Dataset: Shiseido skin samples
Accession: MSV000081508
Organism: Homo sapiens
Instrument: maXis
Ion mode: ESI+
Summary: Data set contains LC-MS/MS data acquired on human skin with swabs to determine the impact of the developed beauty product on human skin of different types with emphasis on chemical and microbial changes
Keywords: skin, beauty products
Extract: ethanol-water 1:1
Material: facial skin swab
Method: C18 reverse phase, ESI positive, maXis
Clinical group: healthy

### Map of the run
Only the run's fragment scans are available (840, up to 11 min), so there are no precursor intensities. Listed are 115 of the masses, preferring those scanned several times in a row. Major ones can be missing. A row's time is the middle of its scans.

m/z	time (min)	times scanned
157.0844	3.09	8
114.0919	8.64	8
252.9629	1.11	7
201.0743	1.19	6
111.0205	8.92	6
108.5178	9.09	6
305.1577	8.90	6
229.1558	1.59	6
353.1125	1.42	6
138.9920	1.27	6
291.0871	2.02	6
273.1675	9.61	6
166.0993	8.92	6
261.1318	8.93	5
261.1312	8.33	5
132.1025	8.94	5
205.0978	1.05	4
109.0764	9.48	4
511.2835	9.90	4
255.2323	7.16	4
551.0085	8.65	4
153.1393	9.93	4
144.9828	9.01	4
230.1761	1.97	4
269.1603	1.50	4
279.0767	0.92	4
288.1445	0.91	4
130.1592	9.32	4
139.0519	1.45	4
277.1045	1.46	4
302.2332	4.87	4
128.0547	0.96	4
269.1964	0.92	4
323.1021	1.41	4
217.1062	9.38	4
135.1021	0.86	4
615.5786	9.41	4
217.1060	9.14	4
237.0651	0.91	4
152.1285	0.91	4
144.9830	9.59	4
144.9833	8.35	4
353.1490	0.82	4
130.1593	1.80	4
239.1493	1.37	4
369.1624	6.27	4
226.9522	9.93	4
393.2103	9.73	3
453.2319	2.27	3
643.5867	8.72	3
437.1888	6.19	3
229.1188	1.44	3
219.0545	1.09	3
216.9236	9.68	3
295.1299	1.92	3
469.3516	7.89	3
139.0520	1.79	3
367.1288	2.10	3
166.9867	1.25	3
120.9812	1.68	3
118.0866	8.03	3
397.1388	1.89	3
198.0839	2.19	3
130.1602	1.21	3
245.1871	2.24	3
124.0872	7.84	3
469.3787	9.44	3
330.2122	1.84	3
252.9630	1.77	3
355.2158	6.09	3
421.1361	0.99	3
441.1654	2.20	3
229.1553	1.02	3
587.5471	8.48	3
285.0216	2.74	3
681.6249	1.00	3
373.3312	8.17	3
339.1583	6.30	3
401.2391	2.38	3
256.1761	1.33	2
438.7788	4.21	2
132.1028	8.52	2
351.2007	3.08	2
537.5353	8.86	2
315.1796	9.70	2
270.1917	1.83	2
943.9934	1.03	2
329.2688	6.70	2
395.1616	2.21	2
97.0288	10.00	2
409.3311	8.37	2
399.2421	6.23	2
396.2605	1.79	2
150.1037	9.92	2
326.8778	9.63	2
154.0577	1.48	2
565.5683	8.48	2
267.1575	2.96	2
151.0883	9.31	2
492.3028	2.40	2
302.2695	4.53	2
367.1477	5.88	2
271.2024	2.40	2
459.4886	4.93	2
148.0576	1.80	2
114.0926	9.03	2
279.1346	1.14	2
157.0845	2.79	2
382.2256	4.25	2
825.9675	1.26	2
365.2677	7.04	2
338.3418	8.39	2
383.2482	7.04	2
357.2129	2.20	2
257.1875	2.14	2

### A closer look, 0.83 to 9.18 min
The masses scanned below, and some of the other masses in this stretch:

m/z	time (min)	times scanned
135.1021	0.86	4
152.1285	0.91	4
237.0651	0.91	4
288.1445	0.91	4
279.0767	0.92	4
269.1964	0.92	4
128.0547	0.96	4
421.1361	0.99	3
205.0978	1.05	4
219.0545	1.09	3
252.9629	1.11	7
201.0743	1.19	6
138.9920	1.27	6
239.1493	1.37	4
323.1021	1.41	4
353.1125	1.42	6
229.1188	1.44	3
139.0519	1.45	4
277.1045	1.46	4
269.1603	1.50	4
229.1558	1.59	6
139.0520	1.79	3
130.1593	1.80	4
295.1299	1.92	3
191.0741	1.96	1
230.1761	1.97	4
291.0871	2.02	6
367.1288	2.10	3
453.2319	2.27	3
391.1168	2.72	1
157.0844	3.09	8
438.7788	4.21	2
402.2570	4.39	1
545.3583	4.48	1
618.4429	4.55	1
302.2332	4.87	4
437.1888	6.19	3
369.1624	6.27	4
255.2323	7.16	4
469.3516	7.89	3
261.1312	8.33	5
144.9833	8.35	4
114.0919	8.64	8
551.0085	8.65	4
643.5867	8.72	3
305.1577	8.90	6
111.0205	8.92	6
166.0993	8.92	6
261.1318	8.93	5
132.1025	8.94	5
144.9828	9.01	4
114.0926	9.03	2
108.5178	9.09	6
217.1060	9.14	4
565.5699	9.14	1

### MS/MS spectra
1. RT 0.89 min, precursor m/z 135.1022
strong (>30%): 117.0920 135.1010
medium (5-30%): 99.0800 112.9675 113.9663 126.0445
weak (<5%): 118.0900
Ion C6H15O3+, likely [M+H]+ of C6H14O3; structure open. Confidence 0.80.
Fragment ions:
- 135.1010 precursor
- 117.0920 C6H13O2+ (loss of H2O)
- 99.0800 C6H11O+ (loss of 2 H2O)

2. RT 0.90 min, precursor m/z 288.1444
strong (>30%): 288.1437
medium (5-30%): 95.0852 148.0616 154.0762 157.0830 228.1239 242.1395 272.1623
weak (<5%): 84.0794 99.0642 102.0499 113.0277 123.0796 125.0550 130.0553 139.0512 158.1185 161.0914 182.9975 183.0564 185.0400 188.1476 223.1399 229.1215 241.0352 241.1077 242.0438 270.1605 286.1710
Precursor loses CH2O2 to 242.1395, C2H4O2 to 228.1239.

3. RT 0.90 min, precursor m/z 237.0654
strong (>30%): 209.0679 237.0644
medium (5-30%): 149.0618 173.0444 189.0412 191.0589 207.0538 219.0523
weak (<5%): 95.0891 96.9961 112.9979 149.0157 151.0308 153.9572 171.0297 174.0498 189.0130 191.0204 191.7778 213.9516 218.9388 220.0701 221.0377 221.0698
Reads as metal adduct ion. Confidence 0.87.

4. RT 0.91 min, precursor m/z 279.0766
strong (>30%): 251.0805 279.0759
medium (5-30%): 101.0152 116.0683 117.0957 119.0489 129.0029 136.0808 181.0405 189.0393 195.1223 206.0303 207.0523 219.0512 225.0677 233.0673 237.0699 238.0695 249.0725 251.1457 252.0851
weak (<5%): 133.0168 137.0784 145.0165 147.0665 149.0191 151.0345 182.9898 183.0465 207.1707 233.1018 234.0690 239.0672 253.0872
Best ion formula, uncertain: C16H11N2O3+. This scan alone may not settle the call. Confidence 0.75.
Fragment ions:
- 279.0759 precursor
- 251.0805 C15H11N2O2+ (loss of CO)
- 225.0677 C13H9N2O2+ (loss of C3H2O)
- 119.0489 C8H7O+ (loss of C8H4N2O2)

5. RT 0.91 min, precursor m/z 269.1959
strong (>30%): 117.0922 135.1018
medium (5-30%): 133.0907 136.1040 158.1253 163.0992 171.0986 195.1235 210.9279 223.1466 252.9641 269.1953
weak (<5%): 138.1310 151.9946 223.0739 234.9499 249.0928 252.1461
Elutes with scan 1, and together they fit one molecule, C6H14O3, as [M+H]+ there and [2M+H]+ here. So this ion is probably C12H29O6+.
Fragment ions:
- 269.1953 precursor
- 195.1235 C8H19O5+ (loss of C4H10O)
- 135.1018 C6H15O3+ (loss of C6H14O3)
- 117.0922 C6H13O2+

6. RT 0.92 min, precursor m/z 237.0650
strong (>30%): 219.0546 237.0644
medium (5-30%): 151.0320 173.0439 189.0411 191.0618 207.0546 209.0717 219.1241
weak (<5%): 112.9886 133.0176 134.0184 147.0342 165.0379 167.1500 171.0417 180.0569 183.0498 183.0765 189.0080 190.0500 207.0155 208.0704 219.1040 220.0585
Ion C14H9N2O2+, likely [M+H]+ of C14H8N2O2; structure open. This scan alone may not settle the call. Confidence 0.84.
Fragment ions:
- 237.0644 precursor
- 209.0717 C13H9N2O+ (loss of CO)
- 207.0546 C13H7N2O+ (loss of CH2O)
- 191.0618 C13H7N2+ (loss of CH2O2)
Structure candidates for C14H8N2O2 [M+H]+, most likely first:
- O=c1[nH]c2cc3c4c(cccc4c2[nH]c1=O)C=C3: 0.22
- O=c1ccc2nc(O)cc3c4ccccc4n1c23: 0.09
- O=c1cccc(C#CC#Cc2cccc(=O)[nH]2)[nH]1: 0.07
- something else: 0.62

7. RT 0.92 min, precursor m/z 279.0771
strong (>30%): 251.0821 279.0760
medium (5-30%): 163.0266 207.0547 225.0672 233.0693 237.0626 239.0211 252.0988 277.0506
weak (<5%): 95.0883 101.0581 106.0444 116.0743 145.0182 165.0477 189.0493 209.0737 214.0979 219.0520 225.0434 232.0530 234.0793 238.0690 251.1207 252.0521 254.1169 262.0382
Best ion formula, uncertain: C16H11N2O3+. This scan alone may not settle the call. Confidence 0.74.
Fragment ions:
- 279.0760 precursor
- 251.0821 C15H11N2O2+ (loss of CO)
- 233.0693 C15H9N2O+ (loss of CH2O2)
- 225.0672 C13H9N2O2+ (loss of C3H2O)
- 207.0547 C13H7N2O+ (loss of C3H4O2)

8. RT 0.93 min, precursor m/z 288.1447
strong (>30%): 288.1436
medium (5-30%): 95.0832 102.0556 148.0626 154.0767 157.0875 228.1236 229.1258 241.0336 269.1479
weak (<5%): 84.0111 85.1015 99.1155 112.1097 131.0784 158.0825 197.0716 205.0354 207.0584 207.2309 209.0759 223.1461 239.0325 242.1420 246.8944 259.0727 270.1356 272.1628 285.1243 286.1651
Likely 3-morpholin-4-yl-4-oxo-4-(oxolan-2-ylmethoxy)butanoic acid, O=C(O)CC(C(=O)OCC1CCCO1)N1CCOCC1 (C13H21NO6, [M+H]+). Confidence 0.71.
Fragment ions:
- 288.1436 precursor
- 270.1356 C13H20NO5+ (loss of H2O)
- 228.1236 C11H18NO4+ (*C(C(=O)OCC1CCCO1)N1CCOCC1)
- 158.0825 C7H12NO3+ (*C(CC(=O)O)N1CCOCC1)
- 157.0875 C8H13O3+ (loss of C5H9NO3)
- 102.0556 C4H8NO2+ (loss of C9H14O4)
- 99.1155 C7H15+ (loss of C6H7NO6)
- 85.1015 C6H13+
Structure candidates for C13H21NO6 [M+H]+, most likely first:
- 3-morpholin-4-yl-4-oxo-4-(oxolan-2-ylmethoxy)butanoic acid, O=C(O)CC(C(=O)OCC1CCCO1)N1CCOCC1: 0.71
- something else: 0.29

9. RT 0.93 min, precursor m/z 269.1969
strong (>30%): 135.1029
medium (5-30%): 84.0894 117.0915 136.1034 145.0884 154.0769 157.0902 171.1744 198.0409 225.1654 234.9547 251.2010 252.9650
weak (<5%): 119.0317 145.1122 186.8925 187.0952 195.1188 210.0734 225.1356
Elutes with scan 1, and together they fit one molecule, C6H14O3, as [M+H]+ there and [2M+H]+ here. That would make the ion C12H29O6+.
Fragment ions:
- 171.1744 C11H23O+
- 135.1029 C6H15O3+ (loss of C6H14O3)
- 117.0915 C6H13O2+

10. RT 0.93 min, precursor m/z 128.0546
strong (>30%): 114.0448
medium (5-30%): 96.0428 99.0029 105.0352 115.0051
Best ion formula, uncertain: C6H10NS+. This scan alone may not settle the call. Much of the strong signal is not assigned to this ion.

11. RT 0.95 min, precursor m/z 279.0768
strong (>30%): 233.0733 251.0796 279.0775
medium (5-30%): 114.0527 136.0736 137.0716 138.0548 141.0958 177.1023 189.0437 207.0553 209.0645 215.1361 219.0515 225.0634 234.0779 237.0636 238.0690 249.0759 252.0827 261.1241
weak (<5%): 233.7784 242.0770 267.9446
Best ion formula, uncertain: C16H11N2O3+. Confidence 0.73.
Fragment ions:
- 279.0775 precursor
- 251.0796 C15H11N2O2+ (loss of CO)
- 237.0636 C14H9N2O2+ (loss of C2H2O)
- 233.0733 C15H9N2O+ (loss of CH2O2)
- 225.0634 C13H9N2O2+ (loss of C3H2O)
- 207.0553 C13H7N2O+ (loss of C3H4O2)

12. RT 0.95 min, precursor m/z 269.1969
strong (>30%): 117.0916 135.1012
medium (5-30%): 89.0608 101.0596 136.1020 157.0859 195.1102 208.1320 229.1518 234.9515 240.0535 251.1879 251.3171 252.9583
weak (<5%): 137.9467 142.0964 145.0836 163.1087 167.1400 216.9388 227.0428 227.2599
Appears at about the same time as scan 1, and the two masses fit one molecule, C6H14O3, as [M+H]+ there and [2M+H]+ here. That would make the ion C12H29O6+.
Fragment ions:
- 251.1879 C12H27O5+ (loss of H2O)
- 135.1012 C6H15O3+ (loss of C6H14O3)
- 117.0916 C6H13O2+
- 101.0596 C5H9O2+
- 89.0608 C4H9O2+

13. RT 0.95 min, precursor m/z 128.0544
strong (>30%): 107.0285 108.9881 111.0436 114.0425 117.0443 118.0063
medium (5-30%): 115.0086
Best ion formula, uncertain: C6H10NS+. This scan alone may not settle the call. Much of the strong signal is not assigned to this ion.

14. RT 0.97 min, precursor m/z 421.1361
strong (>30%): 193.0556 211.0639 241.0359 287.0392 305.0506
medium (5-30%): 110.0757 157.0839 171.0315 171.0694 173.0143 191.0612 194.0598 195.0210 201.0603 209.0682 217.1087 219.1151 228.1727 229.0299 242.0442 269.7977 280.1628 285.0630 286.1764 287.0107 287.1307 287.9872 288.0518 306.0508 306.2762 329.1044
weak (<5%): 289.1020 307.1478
Formula candidates: C18H21N4O8+ 0.11.

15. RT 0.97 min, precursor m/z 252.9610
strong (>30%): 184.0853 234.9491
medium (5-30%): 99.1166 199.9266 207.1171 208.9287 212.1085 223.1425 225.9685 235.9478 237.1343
Reads as inorganic or metal-containing ion. This scan alone may not settle the call. Confidence 0.75.

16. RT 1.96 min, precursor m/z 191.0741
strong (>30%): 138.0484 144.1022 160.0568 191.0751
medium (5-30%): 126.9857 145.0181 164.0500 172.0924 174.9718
Tentatively Ethyl 4-(acetylthio)butyrate, CCOC(=O)CCCSC(C)=O (C8H14O3S, [M+H]+). Confidence 0.57.
Structure candidates for C8H14O3S [M+H]+, most likely first:
- Ethyl 4-(acetylthio)butyrate, CCOC(=O)CCCSC(C)=O: 0.57
- something else: 0.43

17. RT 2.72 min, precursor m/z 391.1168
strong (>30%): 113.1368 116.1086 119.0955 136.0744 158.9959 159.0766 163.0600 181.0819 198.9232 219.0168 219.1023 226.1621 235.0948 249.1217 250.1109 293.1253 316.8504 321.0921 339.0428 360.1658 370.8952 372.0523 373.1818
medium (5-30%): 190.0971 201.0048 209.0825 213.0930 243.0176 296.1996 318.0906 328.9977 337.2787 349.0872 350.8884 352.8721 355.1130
Formula candidates: C15H23N2O8S+ 0.08.

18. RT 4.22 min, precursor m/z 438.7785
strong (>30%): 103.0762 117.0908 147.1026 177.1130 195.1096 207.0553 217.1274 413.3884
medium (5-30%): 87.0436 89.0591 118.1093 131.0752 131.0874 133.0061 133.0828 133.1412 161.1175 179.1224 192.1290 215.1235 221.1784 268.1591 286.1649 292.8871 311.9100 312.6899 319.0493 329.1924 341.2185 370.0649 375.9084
Low-mass fragments fit 89.0591 C4H9O2+, 87.0436 C4H7O2+.

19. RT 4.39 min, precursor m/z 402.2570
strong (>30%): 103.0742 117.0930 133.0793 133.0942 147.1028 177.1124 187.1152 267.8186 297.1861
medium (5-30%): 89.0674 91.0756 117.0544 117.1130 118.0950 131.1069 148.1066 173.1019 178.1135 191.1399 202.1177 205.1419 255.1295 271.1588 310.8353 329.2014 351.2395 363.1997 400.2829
Low-mass fragments fit 117.1130 C4H13N4+, 117.0930 C6H13O2+, 117.0544 C5H9O3+, 91.0756 C4H11O2+.

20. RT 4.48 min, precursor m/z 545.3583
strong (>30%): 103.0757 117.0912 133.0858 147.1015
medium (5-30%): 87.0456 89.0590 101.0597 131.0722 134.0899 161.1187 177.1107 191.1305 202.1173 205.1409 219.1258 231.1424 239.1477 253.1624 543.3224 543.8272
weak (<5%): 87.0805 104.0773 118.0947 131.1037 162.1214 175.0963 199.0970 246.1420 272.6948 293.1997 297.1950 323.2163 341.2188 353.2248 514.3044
Low-mass fragments fit 89.0590 C4H9O2+, 87.0456 C4H7O2+.

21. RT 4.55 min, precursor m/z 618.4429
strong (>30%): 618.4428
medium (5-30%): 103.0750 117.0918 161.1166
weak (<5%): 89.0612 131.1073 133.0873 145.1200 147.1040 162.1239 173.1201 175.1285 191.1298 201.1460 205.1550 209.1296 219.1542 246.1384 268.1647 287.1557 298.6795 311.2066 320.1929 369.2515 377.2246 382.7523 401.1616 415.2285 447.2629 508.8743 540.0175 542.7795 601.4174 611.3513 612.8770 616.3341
Precursor loses NH3 to 601.4174. Low-mass fragments fit 89.0612 C4H9O2+.

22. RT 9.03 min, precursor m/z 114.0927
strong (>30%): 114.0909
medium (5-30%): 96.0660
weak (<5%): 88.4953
Best ion formula, uncertain: C6H12NO+. This scan alone may not settle the call.

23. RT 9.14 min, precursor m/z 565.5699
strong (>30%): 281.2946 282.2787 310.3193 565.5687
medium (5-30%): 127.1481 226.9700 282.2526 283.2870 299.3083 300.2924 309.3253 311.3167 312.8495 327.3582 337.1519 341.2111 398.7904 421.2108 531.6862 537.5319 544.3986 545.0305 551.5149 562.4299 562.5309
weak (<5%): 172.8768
[M+H]+ of C36H72N2O2; probably N-[2-(hexadecanoylamino)ethyl]octadecanamide, CCCCCCCCCCCCCCCCCC(=O)NCCNC(=O)CCCCCCCCCCCCCCC or a near isomer. This scan alone may not settle the call. Confidence 0.72.
Fragment ions:
- 565.5687 precursor
- 537.5319 C34H69N2O2+ (loss of C2H4)
- 309.3253 C20H41N2+
- 300.2924 C18H38NO2+
- 299.3083 C18H39N2O+
- 282.2787 C18H36NO+
- 281.2946 C18H37N2+
- 127.1481 C9H19+

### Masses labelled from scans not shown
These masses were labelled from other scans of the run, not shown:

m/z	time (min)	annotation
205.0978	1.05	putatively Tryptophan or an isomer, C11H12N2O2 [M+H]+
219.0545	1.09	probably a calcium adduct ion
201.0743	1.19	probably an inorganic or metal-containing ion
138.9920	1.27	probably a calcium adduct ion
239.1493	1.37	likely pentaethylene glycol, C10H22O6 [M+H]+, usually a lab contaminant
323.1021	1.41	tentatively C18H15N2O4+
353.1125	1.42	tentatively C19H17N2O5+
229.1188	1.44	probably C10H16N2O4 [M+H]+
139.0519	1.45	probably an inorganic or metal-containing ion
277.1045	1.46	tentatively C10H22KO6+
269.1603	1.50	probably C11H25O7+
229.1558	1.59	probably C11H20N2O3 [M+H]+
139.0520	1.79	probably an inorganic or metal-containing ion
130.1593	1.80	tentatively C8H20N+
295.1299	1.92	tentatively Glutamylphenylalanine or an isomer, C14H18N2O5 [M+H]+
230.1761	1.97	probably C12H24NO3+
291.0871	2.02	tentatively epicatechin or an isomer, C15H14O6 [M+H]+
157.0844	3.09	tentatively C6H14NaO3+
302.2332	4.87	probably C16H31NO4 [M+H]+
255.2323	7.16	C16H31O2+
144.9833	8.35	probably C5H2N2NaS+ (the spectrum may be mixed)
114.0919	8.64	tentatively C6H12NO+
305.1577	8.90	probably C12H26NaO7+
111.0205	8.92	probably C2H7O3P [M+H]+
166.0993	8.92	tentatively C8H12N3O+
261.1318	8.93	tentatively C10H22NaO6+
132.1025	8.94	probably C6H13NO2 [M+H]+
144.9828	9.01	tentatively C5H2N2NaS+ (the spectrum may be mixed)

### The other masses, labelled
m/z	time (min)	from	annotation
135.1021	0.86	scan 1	probably C6H14O3 [M+H]+
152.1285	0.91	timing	probably [M+NH4]+ of the molecule that gives 135.1021 (C6H14O3)
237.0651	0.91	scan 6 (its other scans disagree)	probably C14H8N2O2 [M+H]+
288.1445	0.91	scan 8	likely 3-morpholin-4-yl-4-oxo-4-(oxolan-2-ylmethoxy)butanoic acid, C13H21NO6 [M+H]+
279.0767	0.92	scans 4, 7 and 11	tentatively C16H11N2O3+
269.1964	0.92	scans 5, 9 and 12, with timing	probably [2M+H]+ of the molecule that gives 135.1021 (C6H14O3)
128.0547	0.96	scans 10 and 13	tentatively C6H10NS+ (the spectrum may be mixed)
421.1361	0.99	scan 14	not assigned
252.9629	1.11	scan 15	probably an inorganic or metal-containing ion
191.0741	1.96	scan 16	tentatively Ethyl 4-(acetylthio)butyrate, C8H14O3S [M+H]+
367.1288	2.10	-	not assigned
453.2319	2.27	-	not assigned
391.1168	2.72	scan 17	not assigned
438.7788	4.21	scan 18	not assigned
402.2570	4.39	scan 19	not assigned
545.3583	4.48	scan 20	not assigned
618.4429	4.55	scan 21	not assigned
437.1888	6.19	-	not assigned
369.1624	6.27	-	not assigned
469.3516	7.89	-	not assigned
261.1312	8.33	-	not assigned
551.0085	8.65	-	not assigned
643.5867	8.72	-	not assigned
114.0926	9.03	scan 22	tentatively C6H12NO+
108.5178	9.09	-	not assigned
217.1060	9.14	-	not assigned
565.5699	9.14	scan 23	likely N-[2-(hexadecanoylamino)ethyl]octadecanamide or an isomer, C36H72N2O2 [M+H]+, usually a lab contaminant

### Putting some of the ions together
- At 0.86 min, 3 masses probably come from one molecule, C6H14O3: 135.1021 [M+H]+, 152.1285 [M+NH4]+ and 269.1964 [2M+H]+.